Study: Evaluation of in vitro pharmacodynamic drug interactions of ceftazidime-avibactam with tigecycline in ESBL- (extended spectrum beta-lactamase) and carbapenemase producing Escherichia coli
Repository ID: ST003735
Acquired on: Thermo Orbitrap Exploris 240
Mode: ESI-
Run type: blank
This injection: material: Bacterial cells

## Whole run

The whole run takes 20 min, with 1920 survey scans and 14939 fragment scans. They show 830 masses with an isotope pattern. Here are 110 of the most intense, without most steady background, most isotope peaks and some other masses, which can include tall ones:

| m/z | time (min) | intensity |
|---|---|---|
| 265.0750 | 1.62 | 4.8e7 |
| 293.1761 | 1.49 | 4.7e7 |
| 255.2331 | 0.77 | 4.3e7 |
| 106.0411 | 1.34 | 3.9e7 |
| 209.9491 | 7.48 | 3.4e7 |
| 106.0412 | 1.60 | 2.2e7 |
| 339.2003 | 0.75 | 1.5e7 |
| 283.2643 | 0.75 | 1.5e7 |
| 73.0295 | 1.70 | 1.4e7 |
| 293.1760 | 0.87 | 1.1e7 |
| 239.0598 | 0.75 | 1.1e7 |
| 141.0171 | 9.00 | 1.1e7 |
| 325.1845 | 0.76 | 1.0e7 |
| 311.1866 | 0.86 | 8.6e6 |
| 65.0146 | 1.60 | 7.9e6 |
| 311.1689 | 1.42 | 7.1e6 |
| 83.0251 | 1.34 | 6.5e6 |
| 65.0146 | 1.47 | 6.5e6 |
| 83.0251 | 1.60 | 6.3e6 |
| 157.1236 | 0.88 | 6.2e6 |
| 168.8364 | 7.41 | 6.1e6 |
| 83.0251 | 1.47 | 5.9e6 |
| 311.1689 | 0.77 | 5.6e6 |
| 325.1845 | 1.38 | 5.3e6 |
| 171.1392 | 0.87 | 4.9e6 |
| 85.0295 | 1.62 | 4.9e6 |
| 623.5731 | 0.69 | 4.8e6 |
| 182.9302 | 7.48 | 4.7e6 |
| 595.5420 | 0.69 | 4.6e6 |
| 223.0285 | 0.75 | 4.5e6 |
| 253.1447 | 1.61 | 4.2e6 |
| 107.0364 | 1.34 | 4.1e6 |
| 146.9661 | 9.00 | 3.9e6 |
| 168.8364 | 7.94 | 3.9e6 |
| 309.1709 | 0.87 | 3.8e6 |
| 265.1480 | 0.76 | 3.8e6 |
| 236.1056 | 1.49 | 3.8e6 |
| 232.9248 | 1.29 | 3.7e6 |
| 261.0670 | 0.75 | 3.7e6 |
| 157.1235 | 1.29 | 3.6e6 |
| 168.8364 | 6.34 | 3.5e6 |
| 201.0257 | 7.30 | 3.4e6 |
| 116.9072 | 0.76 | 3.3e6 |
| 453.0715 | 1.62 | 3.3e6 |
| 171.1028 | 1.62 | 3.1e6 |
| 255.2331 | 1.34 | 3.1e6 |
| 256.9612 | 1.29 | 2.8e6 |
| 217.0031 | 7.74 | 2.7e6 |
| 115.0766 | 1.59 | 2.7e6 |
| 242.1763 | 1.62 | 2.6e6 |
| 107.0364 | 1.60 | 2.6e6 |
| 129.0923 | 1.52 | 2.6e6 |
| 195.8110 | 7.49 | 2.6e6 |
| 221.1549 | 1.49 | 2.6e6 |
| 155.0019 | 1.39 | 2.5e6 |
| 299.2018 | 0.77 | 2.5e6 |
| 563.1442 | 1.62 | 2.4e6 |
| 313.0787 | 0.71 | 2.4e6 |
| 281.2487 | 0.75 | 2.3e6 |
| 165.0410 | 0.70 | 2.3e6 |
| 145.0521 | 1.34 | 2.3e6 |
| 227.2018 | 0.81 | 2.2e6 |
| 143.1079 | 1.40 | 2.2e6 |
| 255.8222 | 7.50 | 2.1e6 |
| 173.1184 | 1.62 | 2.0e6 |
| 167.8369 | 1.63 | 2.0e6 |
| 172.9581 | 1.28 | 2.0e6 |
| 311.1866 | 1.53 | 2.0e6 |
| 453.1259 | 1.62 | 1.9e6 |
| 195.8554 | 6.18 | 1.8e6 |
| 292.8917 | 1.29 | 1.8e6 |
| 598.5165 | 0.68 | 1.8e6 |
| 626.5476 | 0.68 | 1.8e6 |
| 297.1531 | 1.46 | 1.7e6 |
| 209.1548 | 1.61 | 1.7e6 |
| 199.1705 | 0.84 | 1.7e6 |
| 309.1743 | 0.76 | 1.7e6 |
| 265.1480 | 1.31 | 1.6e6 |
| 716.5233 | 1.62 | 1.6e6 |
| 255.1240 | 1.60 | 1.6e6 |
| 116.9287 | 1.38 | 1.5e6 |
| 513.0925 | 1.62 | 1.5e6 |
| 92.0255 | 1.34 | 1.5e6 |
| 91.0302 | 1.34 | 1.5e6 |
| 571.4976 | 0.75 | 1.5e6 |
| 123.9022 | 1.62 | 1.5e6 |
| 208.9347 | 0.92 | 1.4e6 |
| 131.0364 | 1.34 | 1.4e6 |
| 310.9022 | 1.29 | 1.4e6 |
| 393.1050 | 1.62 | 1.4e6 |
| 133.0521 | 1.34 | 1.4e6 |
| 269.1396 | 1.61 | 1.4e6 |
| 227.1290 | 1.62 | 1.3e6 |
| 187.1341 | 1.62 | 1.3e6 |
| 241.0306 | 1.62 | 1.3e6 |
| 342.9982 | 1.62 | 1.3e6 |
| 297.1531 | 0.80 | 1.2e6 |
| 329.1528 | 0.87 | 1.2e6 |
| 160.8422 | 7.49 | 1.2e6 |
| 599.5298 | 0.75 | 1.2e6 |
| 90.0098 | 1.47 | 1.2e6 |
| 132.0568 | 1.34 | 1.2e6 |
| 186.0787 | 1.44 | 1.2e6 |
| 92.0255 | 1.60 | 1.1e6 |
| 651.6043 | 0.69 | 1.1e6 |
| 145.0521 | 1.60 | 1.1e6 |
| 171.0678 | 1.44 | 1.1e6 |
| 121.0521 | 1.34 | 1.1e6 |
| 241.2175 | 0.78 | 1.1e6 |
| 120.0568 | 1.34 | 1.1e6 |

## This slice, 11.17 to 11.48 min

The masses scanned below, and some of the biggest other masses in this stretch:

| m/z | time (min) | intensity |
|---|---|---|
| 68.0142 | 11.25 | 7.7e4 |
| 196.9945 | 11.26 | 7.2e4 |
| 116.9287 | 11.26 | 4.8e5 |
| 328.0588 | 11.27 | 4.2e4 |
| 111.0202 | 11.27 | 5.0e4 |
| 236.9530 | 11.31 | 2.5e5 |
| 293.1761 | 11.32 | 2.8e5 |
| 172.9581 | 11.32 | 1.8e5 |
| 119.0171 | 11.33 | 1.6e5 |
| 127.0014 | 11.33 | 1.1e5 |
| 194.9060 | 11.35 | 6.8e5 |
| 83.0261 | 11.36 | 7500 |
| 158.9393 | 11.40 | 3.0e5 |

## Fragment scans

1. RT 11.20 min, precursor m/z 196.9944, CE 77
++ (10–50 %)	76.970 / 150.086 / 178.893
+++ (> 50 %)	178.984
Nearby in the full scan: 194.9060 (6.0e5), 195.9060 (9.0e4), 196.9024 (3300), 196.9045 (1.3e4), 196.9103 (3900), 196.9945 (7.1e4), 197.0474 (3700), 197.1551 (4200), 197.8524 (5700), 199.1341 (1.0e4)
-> Likely inorganic or metal-containing ion. A better scan would help confirm this.

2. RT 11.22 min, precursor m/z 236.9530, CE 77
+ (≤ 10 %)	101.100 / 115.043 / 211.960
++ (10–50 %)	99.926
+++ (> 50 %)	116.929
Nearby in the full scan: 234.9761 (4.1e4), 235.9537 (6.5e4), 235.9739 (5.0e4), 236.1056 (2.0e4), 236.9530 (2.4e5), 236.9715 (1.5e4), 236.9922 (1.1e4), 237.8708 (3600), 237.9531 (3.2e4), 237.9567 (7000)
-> Likely inorganic or metal-containing ion. A better scan would help confirm this.

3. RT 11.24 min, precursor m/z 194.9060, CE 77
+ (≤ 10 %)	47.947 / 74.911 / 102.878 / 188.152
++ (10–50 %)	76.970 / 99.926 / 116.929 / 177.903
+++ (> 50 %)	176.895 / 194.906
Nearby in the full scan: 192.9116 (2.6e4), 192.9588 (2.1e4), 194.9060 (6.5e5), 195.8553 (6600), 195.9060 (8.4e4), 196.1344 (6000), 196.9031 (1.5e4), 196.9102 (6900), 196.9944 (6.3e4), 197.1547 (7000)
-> Likely inorganic or metal-containing ion.

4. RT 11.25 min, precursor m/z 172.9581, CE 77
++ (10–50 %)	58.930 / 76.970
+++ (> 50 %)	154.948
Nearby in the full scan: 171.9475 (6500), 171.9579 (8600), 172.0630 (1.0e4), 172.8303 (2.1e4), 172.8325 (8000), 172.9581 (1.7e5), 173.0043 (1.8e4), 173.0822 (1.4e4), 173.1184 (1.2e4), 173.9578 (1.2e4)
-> Best ion formula, uncertain: C2H5O5S2-. A better scan would help confirm this.
Fragment ions:
- 154.948: C2H3O4S2-
- 76.970: CHO2S-

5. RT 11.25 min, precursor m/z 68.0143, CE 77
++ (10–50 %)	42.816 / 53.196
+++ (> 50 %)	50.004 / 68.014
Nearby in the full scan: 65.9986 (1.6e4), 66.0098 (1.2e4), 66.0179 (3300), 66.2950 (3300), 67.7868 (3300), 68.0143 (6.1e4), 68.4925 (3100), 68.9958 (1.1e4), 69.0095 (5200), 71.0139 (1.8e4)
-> Best ion formula, uncertain: C3H2NO-. Another ion of the same compound would help confirm this.
Fragment ions:
- 68.014: C3H2NO- precursor
- 50.004: C3N-

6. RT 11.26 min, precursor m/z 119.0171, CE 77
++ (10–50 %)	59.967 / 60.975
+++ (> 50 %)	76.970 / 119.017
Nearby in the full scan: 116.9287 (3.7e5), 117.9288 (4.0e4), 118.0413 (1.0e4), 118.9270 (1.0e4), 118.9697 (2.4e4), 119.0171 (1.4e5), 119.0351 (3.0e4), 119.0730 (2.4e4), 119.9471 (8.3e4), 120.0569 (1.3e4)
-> Best ion formula, uncertain: C4H7O2S-.
Fragment ions:
- 119.017: C4H7O2S- precursor
- 76.970: CHO2S-
- 60.975: CHOS-

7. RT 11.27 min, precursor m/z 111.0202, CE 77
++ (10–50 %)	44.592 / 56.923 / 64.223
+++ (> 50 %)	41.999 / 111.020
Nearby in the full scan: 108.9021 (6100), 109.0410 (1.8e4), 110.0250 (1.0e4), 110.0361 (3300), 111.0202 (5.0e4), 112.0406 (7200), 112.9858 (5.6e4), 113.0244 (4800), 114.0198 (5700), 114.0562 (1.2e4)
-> Best ion formula, uncertain: C4H3N2O2-. Another ion of the same compound would help confirm this.
Fragment ions:
- 111.020: C4H3N2O2- precursor
- 41.999: CNO-

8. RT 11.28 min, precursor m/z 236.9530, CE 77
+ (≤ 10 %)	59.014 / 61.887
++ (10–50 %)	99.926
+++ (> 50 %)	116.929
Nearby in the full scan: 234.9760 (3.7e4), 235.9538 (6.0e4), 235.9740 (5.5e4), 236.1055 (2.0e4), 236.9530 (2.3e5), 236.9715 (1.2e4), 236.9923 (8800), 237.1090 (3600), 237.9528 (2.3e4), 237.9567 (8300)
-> Likely inorganic or metal-containing ion. A better scan would help confirm this.

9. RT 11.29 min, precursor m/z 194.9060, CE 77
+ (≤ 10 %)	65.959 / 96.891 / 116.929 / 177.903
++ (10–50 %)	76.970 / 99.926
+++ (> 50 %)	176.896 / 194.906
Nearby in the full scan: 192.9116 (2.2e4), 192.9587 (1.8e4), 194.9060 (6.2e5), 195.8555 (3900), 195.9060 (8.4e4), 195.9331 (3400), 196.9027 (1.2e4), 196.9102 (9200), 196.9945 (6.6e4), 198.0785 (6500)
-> Likely inorganic or metal-containing ion.

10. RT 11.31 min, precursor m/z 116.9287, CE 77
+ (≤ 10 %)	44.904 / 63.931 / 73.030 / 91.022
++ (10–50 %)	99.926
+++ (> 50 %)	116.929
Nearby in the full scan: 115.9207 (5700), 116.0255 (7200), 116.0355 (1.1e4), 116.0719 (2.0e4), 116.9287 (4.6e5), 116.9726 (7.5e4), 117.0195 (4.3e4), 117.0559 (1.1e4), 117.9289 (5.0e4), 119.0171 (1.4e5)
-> Likely inorganic or metal-containing ion.

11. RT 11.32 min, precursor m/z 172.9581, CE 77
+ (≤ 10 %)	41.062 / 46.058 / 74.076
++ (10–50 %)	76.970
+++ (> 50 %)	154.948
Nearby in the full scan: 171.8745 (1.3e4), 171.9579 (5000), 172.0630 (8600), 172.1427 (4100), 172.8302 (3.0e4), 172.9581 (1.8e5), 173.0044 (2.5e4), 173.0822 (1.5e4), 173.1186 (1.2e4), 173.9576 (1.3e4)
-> Best ion formula, uncertain: C2H5O5S2-. A better scan would help confirm this.
Fragment ions:
- 154.948: C2H3O4S2-
- 76.970: CHO2S-

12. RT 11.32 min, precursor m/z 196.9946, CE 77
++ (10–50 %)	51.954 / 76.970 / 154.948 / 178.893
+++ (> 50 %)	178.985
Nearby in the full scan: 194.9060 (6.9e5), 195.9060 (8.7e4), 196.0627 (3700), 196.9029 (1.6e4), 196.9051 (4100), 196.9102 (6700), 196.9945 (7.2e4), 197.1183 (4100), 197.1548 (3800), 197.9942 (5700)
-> Likely inorganic or metal-containing ion.

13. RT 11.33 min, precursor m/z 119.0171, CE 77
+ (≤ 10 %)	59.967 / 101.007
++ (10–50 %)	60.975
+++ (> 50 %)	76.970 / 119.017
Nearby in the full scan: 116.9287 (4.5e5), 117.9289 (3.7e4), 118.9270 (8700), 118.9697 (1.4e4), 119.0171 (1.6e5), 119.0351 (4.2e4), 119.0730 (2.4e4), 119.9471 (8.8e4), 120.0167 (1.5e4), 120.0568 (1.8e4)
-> Best ion formula, uncertain: C4H7O2S-. Class: Sulfonyls.
Fragment ions:
- 119.017: C4H7O2S- precursor
- 101.007: C4H5OS-
- 76.970: CHO2S-
- 60.975: CHOS-

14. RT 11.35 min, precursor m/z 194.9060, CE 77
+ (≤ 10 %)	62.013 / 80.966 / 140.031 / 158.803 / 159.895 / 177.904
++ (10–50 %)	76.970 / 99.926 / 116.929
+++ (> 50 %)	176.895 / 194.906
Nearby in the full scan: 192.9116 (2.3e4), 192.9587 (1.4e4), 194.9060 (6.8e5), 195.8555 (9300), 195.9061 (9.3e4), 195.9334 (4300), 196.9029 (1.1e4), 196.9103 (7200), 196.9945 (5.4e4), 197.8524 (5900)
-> Likely inorganic or metal-containing ion.

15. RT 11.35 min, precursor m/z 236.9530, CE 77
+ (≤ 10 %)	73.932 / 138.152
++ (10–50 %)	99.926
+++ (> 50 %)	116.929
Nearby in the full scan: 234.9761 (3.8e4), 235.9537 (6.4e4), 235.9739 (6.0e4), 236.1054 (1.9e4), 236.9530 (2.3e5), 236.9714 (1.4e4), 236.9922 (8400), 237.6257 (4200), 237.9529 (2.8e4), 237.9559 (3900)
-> Likely inorganic or metal-containing ion. A better scan would help confirm this.

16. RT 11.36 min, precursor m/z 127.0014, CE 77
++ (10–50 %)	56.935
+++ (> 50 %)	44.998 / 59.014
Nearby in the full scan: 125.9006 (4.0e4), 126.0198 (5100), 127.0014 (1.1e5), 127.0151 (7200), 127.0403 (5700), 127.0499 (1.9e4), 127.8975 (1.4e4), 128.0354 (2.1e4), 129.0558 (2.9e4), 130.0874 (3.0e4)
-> Likely salt cluster ion: C3H4O4Na-. A better scan would help confirm this.

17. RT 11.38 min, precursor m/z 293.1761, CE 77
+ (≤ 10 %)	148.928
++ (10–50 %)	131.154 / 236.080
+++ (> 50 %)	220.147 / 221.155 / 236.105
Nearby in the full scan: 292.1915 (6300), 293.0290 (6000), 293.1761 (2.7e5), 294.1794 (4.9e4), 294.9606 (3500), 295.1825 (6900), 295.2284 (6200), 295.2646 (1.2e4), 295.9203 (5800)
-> Ranked ion formulas (unconfirmed): C17H25O4-, score 0.71. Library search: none.

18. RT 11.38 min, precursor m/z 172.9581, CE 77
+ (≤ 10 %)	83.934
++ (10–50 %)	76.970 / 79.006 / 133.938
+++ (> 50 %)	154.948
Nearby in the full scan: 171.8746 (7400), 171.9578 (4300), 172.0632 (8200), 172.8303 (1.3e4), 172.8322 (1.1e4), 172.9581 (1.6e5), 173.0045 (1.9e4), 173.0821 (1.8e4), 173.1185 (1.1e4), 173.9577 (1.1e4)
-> Best ion formula, uncertain: C2H5O5S2-.
Fragment ions:
- 154.948: C2H3O4S2-
- 76.970: CHO2S-

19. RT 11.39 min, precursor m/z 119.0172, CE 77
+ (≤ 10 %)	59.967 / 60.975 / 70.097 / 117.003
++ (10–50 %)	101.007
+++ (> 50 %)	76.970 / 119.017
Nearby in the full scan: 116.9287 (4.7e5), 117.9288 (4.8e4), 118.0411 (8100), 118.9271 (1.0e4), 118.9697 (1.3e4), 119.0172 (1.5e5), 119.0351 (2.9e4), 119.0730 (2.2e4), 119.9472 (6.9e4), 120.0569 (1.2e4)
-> Best ion formula, uncertain: C4H7O2S-.
Fragment ions:
- 119.017: C4H7O2S- precursor
- 101.007: C4H5OS-
- 76.970: CHO2S-
- 60.975: CHOS-

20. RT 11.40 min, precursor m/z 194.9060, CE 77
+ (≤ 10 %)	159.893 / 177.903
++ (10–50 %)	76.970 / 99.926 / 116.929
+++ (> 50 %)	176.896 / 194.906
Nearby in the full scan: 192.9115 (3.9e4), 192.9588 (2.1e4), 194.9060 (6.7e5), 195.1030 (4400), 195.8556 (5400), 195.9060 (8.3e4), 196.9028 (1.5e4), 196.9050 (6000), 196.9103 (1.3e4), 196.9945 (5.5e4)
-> Likely inorganic or metal-containing ion.

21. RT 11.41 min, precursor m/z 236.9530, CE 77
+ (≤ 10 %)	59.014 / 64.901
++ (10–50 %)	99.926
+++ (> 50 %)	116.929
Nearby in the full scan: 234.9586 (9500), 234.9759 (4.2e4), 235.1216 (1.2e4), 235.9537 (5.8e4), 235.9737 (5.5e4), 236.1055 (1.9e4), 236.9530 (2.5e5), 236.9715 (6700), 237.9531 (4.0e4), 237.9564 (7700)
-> Likely inorganic or metal-containing ion. A better scan would help confirm this.

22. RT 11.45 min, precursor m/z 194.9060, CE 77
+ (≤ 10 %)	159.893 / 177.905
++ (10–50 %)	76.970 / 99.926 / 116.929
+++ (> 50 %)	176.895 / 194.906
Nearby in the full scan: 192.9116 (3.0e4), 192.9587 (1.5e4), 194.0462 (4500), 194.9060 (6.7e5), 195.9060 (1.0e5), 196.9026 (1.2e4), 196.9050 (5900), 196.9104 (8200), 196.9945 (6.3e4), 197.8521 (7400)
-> Likely inorganic or metal-containing ion.

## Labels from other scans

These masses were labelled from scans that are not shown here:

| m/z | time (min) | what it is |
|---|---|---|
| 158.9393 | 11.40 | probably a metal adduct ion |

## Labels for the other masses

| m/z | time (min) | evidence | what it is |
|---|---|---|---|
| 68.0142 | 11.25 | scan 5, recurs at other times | tentatively C3H2NO- (perhaps background, or a peak's tail) |
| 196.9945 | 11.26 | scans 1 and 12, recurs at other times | probably an inorganic or metal-containing ion (perhaps background, or a peak's tail) |
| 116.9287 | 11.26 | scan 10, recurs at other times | probably an inorganic or metal-containing ion (perhaps background, or a peak's tail) |
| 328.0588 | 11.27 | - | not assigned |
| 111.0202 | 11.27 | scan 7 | tentatively C4H3N2O2- |
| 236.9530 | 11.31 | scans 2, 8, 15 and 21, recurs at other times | probably an inorganic or metal-containing ion (perhaps background, or a peak's tail) |
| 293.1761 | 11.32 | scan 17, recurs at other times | not assigned (perhaps background, or a peak's tail) |
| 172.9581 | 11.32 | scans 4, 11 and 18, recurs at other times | tentatively C2H5O5S2- (perhaps background, or a peak's tail) |
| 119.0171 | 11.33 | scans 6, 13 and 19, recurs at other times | tentatively C4H7O2S- (perhaps background, or a peak's tail) |
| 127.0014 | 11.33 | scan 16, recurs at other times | probably a salt cluster ion (perhaps background, or a peak's tail) |
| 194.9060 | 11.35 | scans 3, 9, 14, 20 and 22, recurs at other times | probably an inorganic or metal-containing ion (perhaps background, or a peak's tail) |
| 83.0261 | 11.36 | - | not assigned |